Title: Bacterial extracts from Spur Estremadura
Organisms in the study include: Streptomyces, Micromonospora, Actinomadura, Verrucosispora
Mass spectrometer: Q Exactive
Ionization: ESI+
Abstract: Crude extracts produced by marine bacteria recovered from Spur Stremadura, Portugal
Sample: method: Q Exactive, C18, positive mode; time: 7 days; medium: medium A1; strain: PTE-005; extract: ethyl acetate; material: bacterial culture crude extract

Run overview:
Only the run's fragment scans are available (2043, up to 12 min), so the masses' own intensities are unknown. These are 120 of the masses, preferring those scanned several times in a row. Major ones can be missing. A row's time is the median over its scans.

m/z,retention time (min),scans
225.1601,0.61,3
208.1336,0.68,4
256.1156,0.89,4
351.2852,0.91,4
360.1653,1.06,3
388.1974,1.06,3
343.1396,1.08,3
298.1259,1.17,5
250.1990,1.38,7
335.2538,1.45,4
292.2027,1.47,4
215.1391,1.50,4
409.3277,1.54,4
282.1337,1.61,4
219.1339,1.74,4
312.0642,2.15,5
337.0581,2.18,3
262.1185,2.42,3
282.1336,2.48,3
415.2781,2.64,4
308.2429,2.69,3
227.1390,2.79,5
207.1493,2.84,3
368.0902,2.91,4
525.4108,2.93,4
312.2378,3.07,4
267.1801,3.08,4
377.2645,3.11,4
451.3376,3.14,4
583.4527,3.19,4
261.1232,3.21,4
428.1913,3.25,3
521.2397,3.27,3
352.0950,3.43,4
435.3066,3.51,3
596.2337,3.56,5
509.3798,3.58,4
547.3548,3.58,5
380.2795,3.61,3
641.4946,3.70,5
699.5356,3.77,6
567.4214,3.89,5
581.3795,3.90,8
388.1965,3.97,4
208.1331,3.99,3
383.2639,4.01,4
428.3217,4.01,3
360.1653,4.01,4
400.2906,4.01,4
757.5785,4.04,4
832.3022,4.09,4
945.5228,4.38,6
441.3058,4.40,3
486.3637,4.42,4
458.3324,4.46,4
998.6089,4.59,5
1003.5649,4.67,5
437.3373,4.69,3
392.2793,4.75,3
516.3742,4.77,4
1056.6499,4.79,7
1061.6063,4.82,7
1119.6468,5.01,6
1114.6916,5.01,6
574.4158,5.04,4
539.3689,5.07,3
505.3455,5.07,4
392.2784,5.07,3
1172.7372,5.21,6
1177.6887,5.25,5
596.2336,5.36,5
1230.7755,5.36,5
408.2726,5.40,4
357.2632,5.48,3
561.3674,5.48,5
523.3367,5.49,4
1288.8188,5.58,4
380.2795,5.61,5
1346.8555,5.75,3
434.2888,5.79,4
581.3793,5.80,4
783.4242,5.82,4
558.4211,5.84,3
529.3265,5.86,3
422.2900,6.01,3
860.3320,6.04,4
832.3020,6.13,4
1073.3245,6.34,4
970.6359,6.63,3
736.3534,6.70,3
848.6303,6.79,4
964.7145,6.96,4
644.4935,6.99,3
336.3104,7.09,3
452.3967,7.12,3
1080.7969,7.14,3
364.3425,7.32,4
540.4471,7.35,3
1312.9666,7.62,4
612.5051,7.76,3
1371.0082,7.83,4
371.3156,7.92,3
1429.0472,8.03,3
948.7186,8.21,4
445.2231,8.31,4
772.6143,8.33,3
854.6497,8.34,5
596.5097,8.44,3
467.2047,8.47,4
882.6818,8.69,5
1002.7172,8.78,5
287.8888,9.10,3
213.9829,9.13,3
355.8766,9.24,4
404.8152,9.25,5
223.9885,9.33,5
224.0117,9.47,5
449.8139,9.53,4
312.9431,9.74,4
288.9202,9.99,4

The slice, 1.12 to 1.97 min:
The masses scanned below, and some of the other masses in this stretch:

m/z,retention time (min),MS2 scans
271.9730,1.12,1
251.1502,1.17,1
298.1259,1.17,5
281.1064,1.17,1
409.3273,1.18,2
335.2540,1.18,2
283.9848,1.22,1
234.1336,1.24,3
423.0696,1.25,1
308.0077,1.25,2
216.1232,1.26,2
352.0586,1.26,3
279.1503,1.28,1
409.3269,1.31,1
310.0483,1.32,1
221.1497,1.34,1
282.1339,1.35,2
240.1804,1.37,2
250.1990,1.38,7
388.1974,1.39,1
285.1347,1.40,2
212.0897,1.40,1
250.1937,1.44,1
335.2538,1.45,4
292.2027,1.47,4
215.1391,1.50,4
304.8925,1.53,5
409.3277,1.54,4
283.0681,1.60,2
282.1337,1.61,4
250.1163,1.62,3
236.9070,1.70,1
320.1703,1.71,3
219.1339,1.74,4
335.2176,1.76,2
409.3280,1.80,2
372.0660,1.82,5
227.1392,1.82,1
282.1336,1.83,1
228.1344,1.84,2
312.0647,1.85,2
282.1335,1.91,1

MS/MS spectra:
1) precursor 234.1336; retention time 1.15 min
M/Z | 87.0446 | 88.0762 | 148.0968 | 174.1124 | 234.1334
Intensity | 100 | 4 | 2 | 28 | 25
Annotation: Tentatively 2-[2-acetyloxyethyl(2-hydroxyethyl)amino]ethyl acetate, CC(=O)OCCN(CCO)CCOC(C)=O (C10H19NO5, [M+H]+). Estimated probability 0.64.
Ranked candidates for C10H19NO5 [M+H]+: 64% 2-[2-acetyloxyethyl(2-hydroxyethyl)amino]ethyl acetate, CC(=O)OCCN(CCO)CCOC(C)=O; 36% none of these
Assigned peaks: m/z 87.0446 C4H7O2+; m/z 174.1124 C8H16NO3+ loss of C2H4O2; m/z 234.1334 precursor

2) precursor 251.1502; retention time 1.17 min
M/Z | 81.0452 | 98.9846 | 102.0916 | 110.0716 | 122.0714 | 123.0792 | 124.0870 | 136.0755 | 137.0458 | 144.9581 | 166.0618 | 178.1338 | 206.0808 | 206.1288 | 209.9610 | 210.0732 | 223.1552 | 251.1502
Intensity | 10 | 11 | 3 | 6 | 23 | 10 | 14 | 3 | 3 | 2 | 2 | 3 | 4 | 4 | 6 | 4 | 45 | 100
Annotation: C12H19N4O2+; most likely C12H18N4O2 as [M+H]+. No structure assigned. Estimated probability 0.71. Class: Diazines.
Ranked candidates for C12H18N4O2 [M+H]+: 19% CC(=CCCO)N(C=O)Cc1cnc(C)nc1N; 9% CCC(=O)C(C)N(C=O)Cc1cnc(C)nc1N (in silico); 72% none of these
Assigned peaks: m/z 81.0452 C4H5N2+; m/z 102.0916 C5H12NO+; m/z 110.0716 C5H8N3+; m/z 122.0714 C6H8N3+; m/z 123.0792 C6H9N3+•; m/z 124.0870 C6H10N3+; m/z 136.0755 C8H10NO+; m/z 137.0458 C5H5N4O+; m/z 166.0618 C7H8N3O2+ loss of C5H11N; m/z 178.1338 C10H16N3+ loss of C2H3NO2; m/z 206.1288 C11H16N3O+ loss of CH3NO; m/z 223.1552 C11H19N4O+ loss of CO; m/z 251.1502 precursor

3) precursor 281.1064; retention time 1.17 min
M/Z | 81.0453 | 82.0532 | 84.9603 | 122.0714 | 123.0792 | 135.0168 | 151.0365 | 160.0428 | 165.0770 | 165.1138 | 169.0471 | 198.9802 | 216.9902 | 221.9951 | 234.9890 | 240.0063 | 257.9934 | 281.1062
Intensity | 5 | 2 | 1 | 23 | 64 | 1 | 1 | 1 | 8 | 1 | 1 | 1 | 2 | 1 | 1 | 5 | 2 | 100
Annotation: Tentatively Cc1ncc(Cn2c(C)c(CCO)sc2=O)c(N)n1 (C12H16N4O2S, [M+H]+). Estimated probability 0.65.
Ranked candidates for C12H16N4O2S [M+H]+: 65% Cc1ncc(Cn2c(C)c(CCO)sc2=O)c(N)n1; 35% none of these
Assigned peaks: m/z 81.0453 C4H5N2+; m/z 122.0714 C6H8N3+; m/z 123.0792 C6H9N3+•; m/z 165.0770 C7H9N4O+; m/z 281.1062 precursor

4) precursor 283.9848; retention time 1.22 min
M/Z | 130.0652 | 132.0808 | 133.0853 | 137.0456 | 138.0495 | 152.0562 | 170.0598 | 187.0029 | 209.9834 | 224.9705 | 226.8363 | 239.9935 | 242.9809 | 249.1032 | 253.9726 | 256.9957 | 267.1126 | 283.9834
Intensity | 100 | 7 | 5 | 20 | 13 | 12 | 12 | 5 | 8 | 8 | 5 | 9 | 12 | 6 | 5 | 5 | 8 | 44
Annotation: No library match. Formula: undetermined.

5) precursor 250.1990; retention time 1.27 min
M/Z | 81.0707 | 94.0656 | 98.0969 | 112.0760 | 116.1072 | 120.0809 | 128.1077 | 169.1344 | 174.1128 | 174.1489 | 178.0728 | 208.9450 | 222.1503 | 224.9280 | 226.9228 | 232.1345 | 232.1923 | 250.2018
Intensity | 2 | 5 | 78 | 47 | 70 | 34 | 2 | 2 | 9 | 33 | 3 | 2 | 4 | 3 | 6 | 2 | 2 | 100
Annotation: Best ion formula, uncertain: C12H28NO4+. Estimated probability 0.69.
Assigned peaks: m/z 94.0656 C6H8N+; m/z 98.0969 C6H12N+; m/z 112.0760 C6H10NO+; m/z 116.1072 C6H14NO+; m/z 120.0809 C8H10N+; m/z 174.1489 C9H20NO2+ loss of C3H8O2; m/z 250.2018 precursor

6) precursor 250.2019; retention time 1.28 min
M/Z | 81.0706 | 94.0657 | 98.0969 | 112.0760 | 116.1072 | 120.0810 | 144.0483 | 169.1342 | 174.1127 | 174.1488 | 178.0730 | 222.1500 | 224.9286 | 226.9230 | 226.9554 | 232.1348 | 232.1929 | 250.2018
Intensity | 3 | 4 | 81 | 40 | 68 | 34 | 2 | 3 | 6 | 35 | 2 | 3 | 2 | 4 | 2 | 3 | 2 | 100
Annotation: Best ion formula, uncertain: C12H28NO4+. Estimated probability 0.53.
Assigned peaks: m/z 94.0657 C6H8N+; m/z 98.0969 C6H12N+; m/z 112.0760 C6H10NO+; m/z 116.1072 C6H14NO+; m/z 120.0810 C8H10N+; m/z 174.1488 C9H20NO2+ loss of C3H8O2; m/z 250.2018 precursor

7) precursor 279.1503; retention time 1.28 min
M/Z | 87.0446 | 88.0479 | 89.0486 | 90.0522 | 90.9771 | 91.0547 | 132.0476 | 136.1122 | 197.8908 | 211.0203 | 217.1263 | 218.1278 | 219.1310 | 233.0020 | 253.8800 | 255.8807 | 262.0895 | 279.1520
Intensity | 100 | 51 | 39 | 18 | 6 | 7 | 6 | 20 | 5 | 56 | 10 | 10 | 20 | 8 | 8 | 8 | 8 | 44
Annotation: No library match. Formula: undetermined.

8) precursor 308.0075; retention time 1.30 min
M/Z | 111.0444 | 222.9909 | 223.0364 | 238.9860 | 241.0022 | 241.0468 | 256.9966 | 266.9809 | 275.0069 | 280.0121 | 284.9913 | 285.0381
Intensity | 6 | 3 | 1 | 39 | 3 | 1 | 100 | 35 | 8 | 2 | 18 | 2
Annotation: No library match. Candidate ion formulas, none certain: C9H10NO9S+, score 0.10. Low-mass fragments fit 111.0444 C6H7O2+.

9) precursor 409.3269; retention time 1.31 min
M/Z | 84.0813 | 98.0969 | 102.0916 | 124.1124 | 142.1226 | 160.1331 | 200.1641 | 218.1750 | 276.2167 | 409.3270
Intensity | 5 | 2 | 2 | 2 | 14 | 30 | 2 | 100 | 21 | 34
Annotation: C20H45N2O6+; most likely C20H44N2O6 as [M+H]+. No structure assigned. Estimated probability 0.83.
Ranked candidates for C20H44N2O6 [M+H]+: 10% CC(O)COC(C)CN(CCN(CC(C)O)CC(C)OCC(C)O)CC(C)O (in silico); 90% none of these
Assigned peaks: m/z 84.0813 C5H10N+; m/z 142.1226 C8H16NO+; m/z 160.1331 C8H18NO2+; m/z 218.1750 C11H24NO3+; m/z 276.2167 C14H30NO4+; m/z 409.3270 precursor

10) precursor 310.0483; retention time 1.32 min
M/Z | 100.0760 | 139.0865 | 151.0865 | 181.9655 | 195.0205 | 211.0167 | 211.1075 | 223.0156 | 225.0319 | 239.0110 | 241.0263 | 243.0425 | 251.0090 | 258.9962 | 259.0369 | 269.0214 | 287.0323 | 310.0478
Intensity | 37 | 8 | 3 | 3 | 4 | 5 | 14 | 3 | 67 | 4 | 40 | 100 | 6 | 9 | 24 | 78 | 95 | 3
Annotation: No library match. Formula: undetermined. Low-mass fragments fit 100.0760 C5H10NO+.

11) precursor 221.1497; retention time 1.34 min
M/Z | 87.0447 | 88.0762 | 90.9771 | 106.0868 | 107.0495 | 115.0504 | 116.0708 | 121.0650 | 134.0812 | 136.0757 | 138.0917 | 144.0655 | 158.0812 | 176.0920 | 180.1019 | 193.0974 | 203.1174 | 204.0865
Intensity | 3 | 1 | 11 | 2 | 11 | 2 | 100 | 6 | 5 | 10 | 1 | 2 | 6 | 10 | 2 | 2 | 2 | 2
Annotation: Best ion formula, uncertain: C9H21N2O4+. Estimated probability 0.68. Class: Carboxylic acids and derivatives.
Assigned peaks: m/z 107.0495 C7H7O+; m/z 116.0708 C5H10NO2+; m/z 121.0650 C8H9O+; m/z 134.0812 C5H12NO3+ loss of C4H9NO; m/z 136.0757 C8H10NO+; m/z 158.0812 C7H12NO3+; m/z 176.0920 C7H14NO4+ loss of C2H7N

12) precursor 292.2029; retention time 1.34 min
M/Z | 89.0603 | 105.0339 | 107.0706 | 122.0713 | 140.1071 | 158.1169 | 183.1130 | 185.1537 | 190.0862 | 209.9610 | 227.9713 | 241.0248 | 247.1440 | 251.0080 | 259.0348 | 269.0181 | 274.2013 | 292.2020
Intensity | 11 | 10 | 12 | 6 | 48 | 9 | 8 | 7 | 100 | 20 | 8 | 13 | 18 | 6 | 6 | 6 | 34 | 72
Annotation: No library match. Formula: undetermined. Low-mass fragments fit 140.1071 C8H14NO+, 122.0713 C6H8N3+, 89.0603 C4H9O2+.

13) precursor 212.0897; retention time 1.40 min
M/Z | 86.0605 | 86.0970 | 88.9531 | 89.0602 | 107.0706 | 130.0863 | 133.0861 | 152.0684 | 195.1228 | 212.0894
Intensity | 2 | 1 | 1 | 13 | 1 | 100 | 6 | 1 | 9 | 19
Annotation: C8H15NNaO4+; most likely C8H15NO4 as [M+Na]+. No structure assigned. Estimated probability 0.90. Class: Carboxylic acids and derivatives.
Ranked candidates for C8H15NO4 [M+Na]+: 20% CC(=O)OCCN(CCO)C(C)=O (in silico); 4% 2-(2-acetyloxyethylamino)ethyl acetate, CC(=O)OCCNCCOC(C)=O; 76% none of these
Assigned peaks: m/z 89.0602 C4H9O2+; m/z 130.0863 C6H12NO2+ loss of C2H3NaO2; m/z 133.0861 C6H13O3+ loss of C2H2NNaO; m/z 212.0894 precursor

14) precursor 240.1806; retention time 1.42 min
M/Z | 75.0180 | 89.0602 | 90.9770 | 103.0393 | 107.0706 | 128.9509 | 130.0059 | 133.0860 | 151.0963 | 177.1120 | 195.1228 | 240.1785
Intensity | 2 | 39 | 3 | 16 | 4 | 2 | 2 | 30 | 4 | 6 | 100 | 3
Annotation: [M+NH4]+ of C10H22O5, probably 3,6,9,12-Tetraoxatetradecan-1-ol, CCOCCOCCOCCOCCO. Estimated probability 0.72. Class: Organooxygen compounds.
Ranked candidates for C10H22O5 [M+NH4]+: 72% 3,6,9,12-Tetraoxatetradecan-1-ol, CCOCCOCCOCCOCCO; 28% none of these
Assigned peaks: m/z 89.0602 C4H9O2+; m/z 103.0393 C4H7O3+; m/z 107.0706 C4H11O3+ (*OCCOCCO); m/z 151.0963 C6H15O4+ (*OCCOCCOCCO); m/z 177.1120 C8H17O4+; m/z 195.1228 C8H19O5+ loss of C2H7N; m/z 240.1785 precursor

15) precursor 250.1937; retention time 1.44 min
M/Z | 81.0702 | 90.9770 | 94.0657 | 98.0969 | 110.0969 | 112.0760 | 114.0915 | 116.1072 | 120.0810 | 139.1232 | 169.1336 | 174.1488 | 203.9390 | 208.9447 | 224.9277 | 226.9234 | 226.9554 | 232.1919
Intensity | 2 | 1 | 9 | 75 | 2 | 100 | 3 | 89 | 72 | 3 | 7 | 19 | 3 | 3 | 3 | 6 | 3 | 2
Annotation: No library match. Formula: undetermined. Low-mass fragments fit 116.1072 C6H14NO+, 98.0969 C6H12N+, 94.0657 C6H8N+.

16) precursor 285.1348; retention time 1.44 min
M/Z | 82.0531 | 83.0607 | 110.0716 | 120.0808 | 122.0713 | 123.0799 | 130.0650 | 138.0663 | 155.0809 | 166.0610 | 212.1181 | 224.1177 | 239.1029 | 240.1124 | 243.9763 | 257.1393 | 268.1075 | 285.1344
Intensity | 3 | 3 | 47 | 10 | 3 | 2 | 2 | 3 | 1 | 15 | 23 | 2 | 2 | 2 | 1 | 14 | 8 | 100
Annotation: Likely CYCLO(-HIS-PHE), O=C1NC(Cc2cnc[nH]2)C(=O)NC1Cc1ccccc1 or a close isomer (C15H16N4O2, [M+H]+). Estimated probability 0.71. Class: Carboxylic acids and derivatives.
Assigned peaks: m/z 83.0607 C4H7N2+; m/z 110.0716 C5H8N3+; m/z 120.0808 C8H10N+; m/z 122.0713 C6H8N3+; m/z 130.0650 C9H8N+; m/z 138.0663 C6H8N3O+; m/z 166.0610 C7H8N3O2+; m/z 212.1181 C13H14N3+ loss of C2H3NO2; m/z 257.1393 C14H17N4O+ loss of CO; m/z 268.1075 C15H14N3O2+ loss of NH3; m/z 285.1344 precursor

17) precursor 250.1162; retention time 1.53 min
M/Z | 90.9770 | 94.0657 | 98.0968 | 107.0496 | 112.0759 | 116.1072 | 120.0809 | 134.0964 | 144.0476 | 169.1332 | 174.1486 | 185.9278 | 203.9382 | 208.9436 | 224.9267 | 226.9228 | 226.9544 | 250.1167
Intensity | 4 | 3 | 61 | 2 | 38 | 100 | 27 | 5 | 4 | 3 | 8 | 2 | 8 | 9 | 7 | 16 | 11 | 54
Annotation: C10H17N3NaO3+; most likely C10H17N3O3 as [M+Na]+. No structure assigned. This ion alone may not settle the call. Estimated probability 0.83.
Assigned peaks: m/z 98.0968 C6H12N+; m/z 112.0759 C6H10NO+; m/z 116.1072 C6H14NO+; m/z 120.0809 C8H10N+; m/z 134.0964 C9H12N+; m/z 250.1167 precursor

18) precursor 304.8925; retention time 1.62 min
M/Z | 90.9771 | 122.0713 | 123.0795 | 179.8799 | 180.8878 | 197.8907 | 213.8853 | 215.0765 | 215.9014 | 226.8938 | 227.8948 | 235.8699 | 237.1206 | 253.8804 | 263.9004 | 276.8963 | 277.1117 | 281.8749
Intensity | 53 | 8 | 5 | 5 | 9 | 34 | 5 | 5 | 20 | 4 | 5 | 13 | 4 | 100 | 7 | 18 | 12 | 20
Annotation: Likely inorganic or metal-containing ion. Estimated probability 0.80.

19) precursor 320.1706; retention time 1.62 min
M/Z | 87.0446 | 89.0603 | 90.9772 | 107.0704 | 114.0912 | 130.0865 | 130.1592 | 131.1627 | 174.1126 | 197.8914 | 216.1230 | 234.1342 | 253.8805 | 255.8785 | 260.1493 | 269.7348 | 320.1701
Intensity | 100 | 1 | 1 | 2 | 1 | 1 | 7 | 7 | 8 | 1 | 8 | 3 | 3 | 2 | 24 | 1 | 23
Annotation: C14H26NO7+; most likely C14H25NO7 as [M+H]+. No structure assigned. Estimated probability 0.81.
Ranked candidates for C14H25NO7 [M+H]+: 50% CC(=O)OCCOCCN(CCOC(C)=O)CCOC(C)=O; 50% none of these
Assigned peaks: m/z 87.0446 C4H7O2+; m/z 130.1592 C8H20N+; m/z 174.1126 C8H16NO3+; m/z 216.1230 C10H18NO4+; m/z 260.1493 C12H22NO5+ loss of C2H4O2; m/z 320.1701 precursor

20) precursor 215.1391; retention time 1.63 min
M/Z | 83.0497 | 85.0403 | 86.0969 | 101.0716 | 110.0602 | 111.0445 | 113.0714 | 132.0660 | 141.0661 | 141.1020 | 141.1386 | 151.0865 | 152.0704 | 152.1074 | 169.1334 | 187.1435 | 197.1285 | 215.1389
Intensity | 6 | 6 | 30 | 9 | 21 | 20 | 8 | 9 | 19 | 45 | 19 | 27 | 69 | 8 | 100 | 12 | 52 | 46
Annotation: C10H19N2O3+; most likely C10H18N2O3 as [M+H]+. No structure assigned. Estimated probability 0.98.
Ranked candidates for C10H18N2O3 [M+H]+: 17% CC(C)CC1NC(=O)C(C(C)O)NC1=O; 5% 3-butan-2-yl-6-(1-hydroxyethyl)piperazine-2,5-dione, CCC(C)C1NC(=O)C(C(C)O)NC1=O (in silico); 78% none of these
Assigned peaks: m/z 83.0497 C5H7O+; m/z 85.0403 C3H5N2O+; m/z 86.0969 C5H12N+; m/z 101.0716 C4H9N2O+; m/z 110.0602 C6H8NO+; m/z 111.0445 C6H7O2+; m/z 113.0714 C5H9N2O+; m/z 132.0660 C5H10NO3+ loss of C5H9N; m/z 141.0661 C6H9N2O2+ loss of C4H10O; m/z 141.1020 C7H13N2O+ loss of C3H6O2; m/z 141.1386 C8H17N2+ loss of C2H2O3; m/z 151.0865 C8H11N2O+; m/z 152.0704 C8H10NO2+; m/z 152.1074 C9H14NO+ loss of CH5NO2; m/z 169.1334 C9H17N2O+ loss of CH2O2; m/z 187.1435 C9H19N2O2+ loss of CO; m/z 197.1285 C10H17N2O2+ loss of H2O; m/z 215.1389 precursor

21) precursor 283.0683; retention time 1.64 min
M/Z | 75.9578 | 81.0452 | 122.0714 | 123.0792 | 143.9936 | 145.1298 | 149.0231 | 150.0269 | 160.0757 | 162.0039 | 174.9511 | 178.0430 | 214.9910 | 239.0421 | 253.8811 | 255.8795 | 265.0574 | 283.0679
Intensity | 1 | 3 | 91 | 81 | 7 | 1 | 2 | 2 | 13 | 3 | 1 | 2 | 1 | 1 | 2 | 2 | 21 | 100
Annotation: C11H15N4OS2+; most likely C11H14N4OS2 as [M+H]+. No structure assigned. Estimated probability 0.92.
Ranked candidates for C11H14N4OS2 [M+H]+: 23% Cc1ncc(Cn2c(C)c(CO)sc2=S)c(N)n1 (in silico); 77% none of these
Assigned peaks: m/z 122.0714 C6H8N3+; m/z 123.0792 C6H9N3+•; m/z 143.9936 C5H6NS2+; m/z 160.0757 C10H10NO+; m/z 265.0574 C11H13N4S2+ loss of H2O; m/z 283.0679 precursor

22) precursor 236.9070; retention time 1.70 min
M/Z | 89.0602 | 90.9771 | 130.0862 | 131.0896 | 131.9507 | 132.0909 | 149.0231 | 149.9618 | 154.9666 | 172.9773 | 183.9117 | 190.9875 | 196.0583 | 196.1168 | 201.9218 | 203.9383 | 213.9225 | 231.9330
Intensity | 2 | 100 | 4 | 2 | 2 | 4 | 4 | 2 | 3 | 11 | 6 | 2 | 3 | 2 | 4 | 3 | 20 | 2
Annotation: Likely inorganic or metal-containing ion. Estimated probability 0.80.

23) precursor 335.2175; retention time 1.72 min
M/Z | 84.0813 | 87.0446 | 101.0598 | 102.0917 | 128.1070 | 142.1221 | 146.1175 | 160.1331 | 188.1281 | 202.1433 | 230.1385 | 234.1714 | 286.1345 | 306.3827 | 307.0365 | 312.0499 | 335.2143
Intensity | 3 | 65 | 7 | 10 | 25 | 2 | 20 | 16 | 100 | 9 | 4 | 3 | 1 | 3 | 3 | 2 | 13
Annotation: Best ion formula, uncertain: C15H31N2O6+. Estimated probability 0.61.
Assigned peaks: m/z 87.0446 C4H7O2+; m/z 101.0598 C5H9O2+; m/z 102.0917 C5H12NO+; m/z 128.1070 C7H14NO+; m/z 146.1175 C7H16NO2+; m/z 160.1331 C8H18NO2+; m/z 188.1281 C9H18NO3+; m/z 202.1433 C10H20NO3+; m/z 230.1385 C11H20NO4+; m/z 335.2143 precursor

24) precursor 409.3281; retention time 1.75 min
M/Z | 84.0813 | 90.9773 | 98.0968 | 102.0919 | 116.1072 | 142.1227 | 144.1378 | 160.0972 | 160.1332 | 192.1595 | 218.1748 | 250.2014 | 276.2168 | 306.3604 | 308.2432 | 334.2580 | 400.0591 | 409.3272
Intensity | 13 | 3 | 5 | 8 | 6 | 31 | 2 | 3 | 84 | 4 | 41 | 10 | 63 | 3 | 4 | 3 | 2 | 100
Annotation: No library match. Formula: undetermined. Low-mass fragments fit 160.1332 C8H18NO2+, 142.1227 C8H16NO+, 116.1072 C6H14NO+, 102.0919 C5H12NO+, 98.0968 C6H12N+, 84.0813 C5H10N+. Often a marker: 84.0813 (lysine or pipecolate immonium); isomers are possible.

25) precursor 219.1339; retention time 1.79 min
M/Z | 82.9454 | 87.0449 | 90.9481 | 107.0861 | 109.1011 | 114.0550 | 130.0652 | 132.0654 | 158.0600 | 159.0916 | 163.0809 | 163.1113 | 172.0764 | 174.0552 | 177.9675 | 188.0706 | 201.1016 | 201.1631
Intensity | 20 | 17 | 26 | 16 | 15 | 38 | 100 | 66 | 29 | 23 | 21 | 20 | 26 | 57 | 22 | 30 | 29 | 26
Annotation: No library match. Formula: undetermined. Low-mass fragments fit 132.0654 C5H10NO3+, 114.0550 C5H8NO2+, 109.1011 C8H13+.

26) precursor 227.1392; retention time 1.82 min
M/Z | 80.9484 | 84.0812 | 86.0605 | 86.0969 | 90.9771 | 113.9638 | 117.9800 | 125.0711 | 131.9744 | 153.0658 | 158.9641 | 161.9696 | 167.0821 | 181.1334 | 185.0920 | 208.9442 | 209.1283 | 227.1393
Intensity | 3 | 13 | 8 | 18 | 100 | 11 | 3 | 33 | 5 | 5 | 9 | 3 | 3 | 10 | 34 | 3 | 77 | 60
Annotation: C11H19N2O3+; most likely C11H18N2O3 as [M+H]+. No structure assigned. Estimated probability 0.96.
Ranked candidates for C11H18N2O3 [M+H]+: 49% cyclo(2-Hydroxy-Pro-Leu), CC(C)CC1NC(=O)C2(O)CCCN2C1=O; 7% CCC(C)C1NC(=O)C2CCC(O)N2C1=O; 4% CC(C)CC1NC(=O)C2C(O)CCN2C1=O; 4% CCC(C)C1NC(=O)C2C(O)CCN2C1=O; 36% none of these
Assigned peaks: m/z 84.0812 C5H10N+; m/z 86.0605 C4H8NO+; m/z 86.0969 C5H12N+; m/z 125.0711 C6H9N2O+; m/z 153.0658 C7H9N2O2+ loss of C4H10O; m/z 181.1334 C10H17N2O+ loss of CH2O2; m/z 185.0920 C8H13N2O3+ loss of C3H6; m/z 209.1283 C11H17N2O2+ loss of H2O; m/z 227.1393 precursor

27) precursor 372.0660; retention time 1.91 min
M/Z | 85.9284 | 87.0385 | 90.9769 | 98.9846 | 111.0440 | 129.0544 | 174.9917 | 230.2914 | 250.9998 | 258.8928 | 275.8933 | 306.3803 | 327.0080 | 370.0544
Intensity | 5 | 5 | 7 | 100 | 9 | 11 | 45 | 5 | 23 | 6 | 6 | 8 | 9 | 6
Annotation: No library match. Formula: undetermined. Low-mass fragments fit 129.0544 C6H9O3+, 111.0440 C6H7O2+.

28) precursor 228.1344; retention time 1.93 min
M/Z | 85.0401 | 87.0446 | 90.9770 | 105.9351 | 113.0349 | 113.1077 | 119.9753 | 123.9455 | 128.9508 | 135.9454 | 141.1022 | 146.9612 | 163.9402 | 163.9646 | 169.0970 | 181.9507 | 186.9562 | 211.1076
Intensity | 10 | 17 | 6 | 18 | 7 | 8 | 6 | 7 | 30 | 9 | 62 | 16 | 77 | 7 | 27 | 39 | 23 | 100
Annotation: C10H18N3O3+; most likely C10H17N3O3 as [M+H]+. No structure assigned. Estimated probability 0.94. Class: Carboxylic acids and derivatives.
Ranked candidates for C10H17N3O3 [M+H]+: 22% CC(C)CC1NC(=O)C(CC(N)=O)NC1=O; 9% Cordycedipeptide A, CCC(C)C1NC(=O)C(CC(N)=O)NC1=O; 69% none of these
Assigned peaks: m/z 85.0401 C3H5N2O+; m/z 87.0446 C4H7O2+; m/z 113.0349 C4H5N2O2+; m/z 113.1077 C6H13N2+; m/z 141.1022 C7H13N2O+ loss of C3H5NO2; m/z 169.0970 C8H13N2O2+ loss of C2H5NO; m/z 211.1076 C10H15N2O3+ loss of NH3

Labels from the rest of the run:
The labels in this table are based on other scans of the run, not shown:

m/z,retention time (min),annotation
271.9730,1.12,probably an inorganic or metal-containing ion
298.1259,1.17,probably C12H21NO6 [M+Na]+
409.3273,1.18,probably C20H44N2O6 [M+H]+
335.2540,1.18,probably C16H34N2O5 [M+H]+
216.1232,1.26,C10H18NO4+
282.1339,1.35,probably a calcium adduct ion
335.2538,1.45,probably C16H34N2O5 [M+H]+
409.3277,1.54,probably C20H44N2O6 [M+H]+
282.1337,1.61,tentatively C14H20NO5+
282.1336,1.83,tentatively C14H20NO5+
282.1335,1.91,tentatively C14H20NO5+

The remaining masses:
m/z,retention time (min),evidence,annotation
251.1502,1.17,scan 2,probably C12H18N4O2 [M+H]+
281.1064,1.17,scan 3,"tentatively Cc1ncc(Cn2c(C)c(CCO)sc2=O)c(N)n1, C12H16N4O2S [M+H]+"
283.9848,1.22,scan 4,unknown
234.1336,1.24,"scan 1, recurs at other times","tentatively 2-[2-acetyloxyethyl(2-hydroxyethyl)amino]ethyl acetate, C10H19NO5 [M+H]+ (perhaps background, or a peak's tail)"
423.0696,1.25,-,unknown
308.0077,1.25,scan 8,unknown
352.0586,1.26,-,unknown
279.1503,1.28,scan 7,unknown
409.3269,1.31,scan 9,probably C20H44N2O6 [M+H]+
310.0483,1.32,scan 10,unknown
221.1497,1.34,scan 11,tentatively C9H21N2O4+
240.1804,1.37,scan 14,"likely 3,6,9,12-Tetraoxatetradecan-1-ol, C10H22O5 [M+NH4]+, usually a lab contaminant"
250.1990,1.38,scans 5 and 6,tentatively C12H28NO4+
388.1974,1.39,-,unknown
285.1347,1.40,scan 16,"likely CYCLO(-HIS-PHE) or an isomer, C15H16N4O2 [M+H]+"
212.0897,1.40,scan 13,probably C8H15NO4 [M+Na]+
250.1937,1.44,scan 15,unknown
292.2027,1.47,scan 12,unknown
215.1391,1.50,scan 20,probably C10H18N2O3 [M+H]+
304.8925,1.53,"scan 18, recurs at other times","probably an inorganic or metal-containing ion (perhaps background, or a peak's tail)"
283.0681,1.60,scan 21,probably C11H14N4OS2 [M+H]+
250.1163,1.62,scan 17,probably C10H17N3O3 [M+Na]+
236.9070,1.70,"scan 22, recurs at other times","probably an inorganic or metal-containing ion (perhaps background, or a peak's tail)"
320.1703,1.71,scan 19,probably C14H25NO7 [M+H]+
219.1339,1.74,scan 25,unknown
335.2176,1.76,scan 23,tentatively C15H31N2O6+
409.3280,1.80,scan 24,unknown
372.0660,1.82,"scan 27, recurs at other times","unknown (perhaps background, or a peak's tail)"
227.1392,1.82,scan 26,probably C11H18N2O3 [M+H]+
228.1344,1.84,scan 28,probably C10H17N3O3 [M+H]+
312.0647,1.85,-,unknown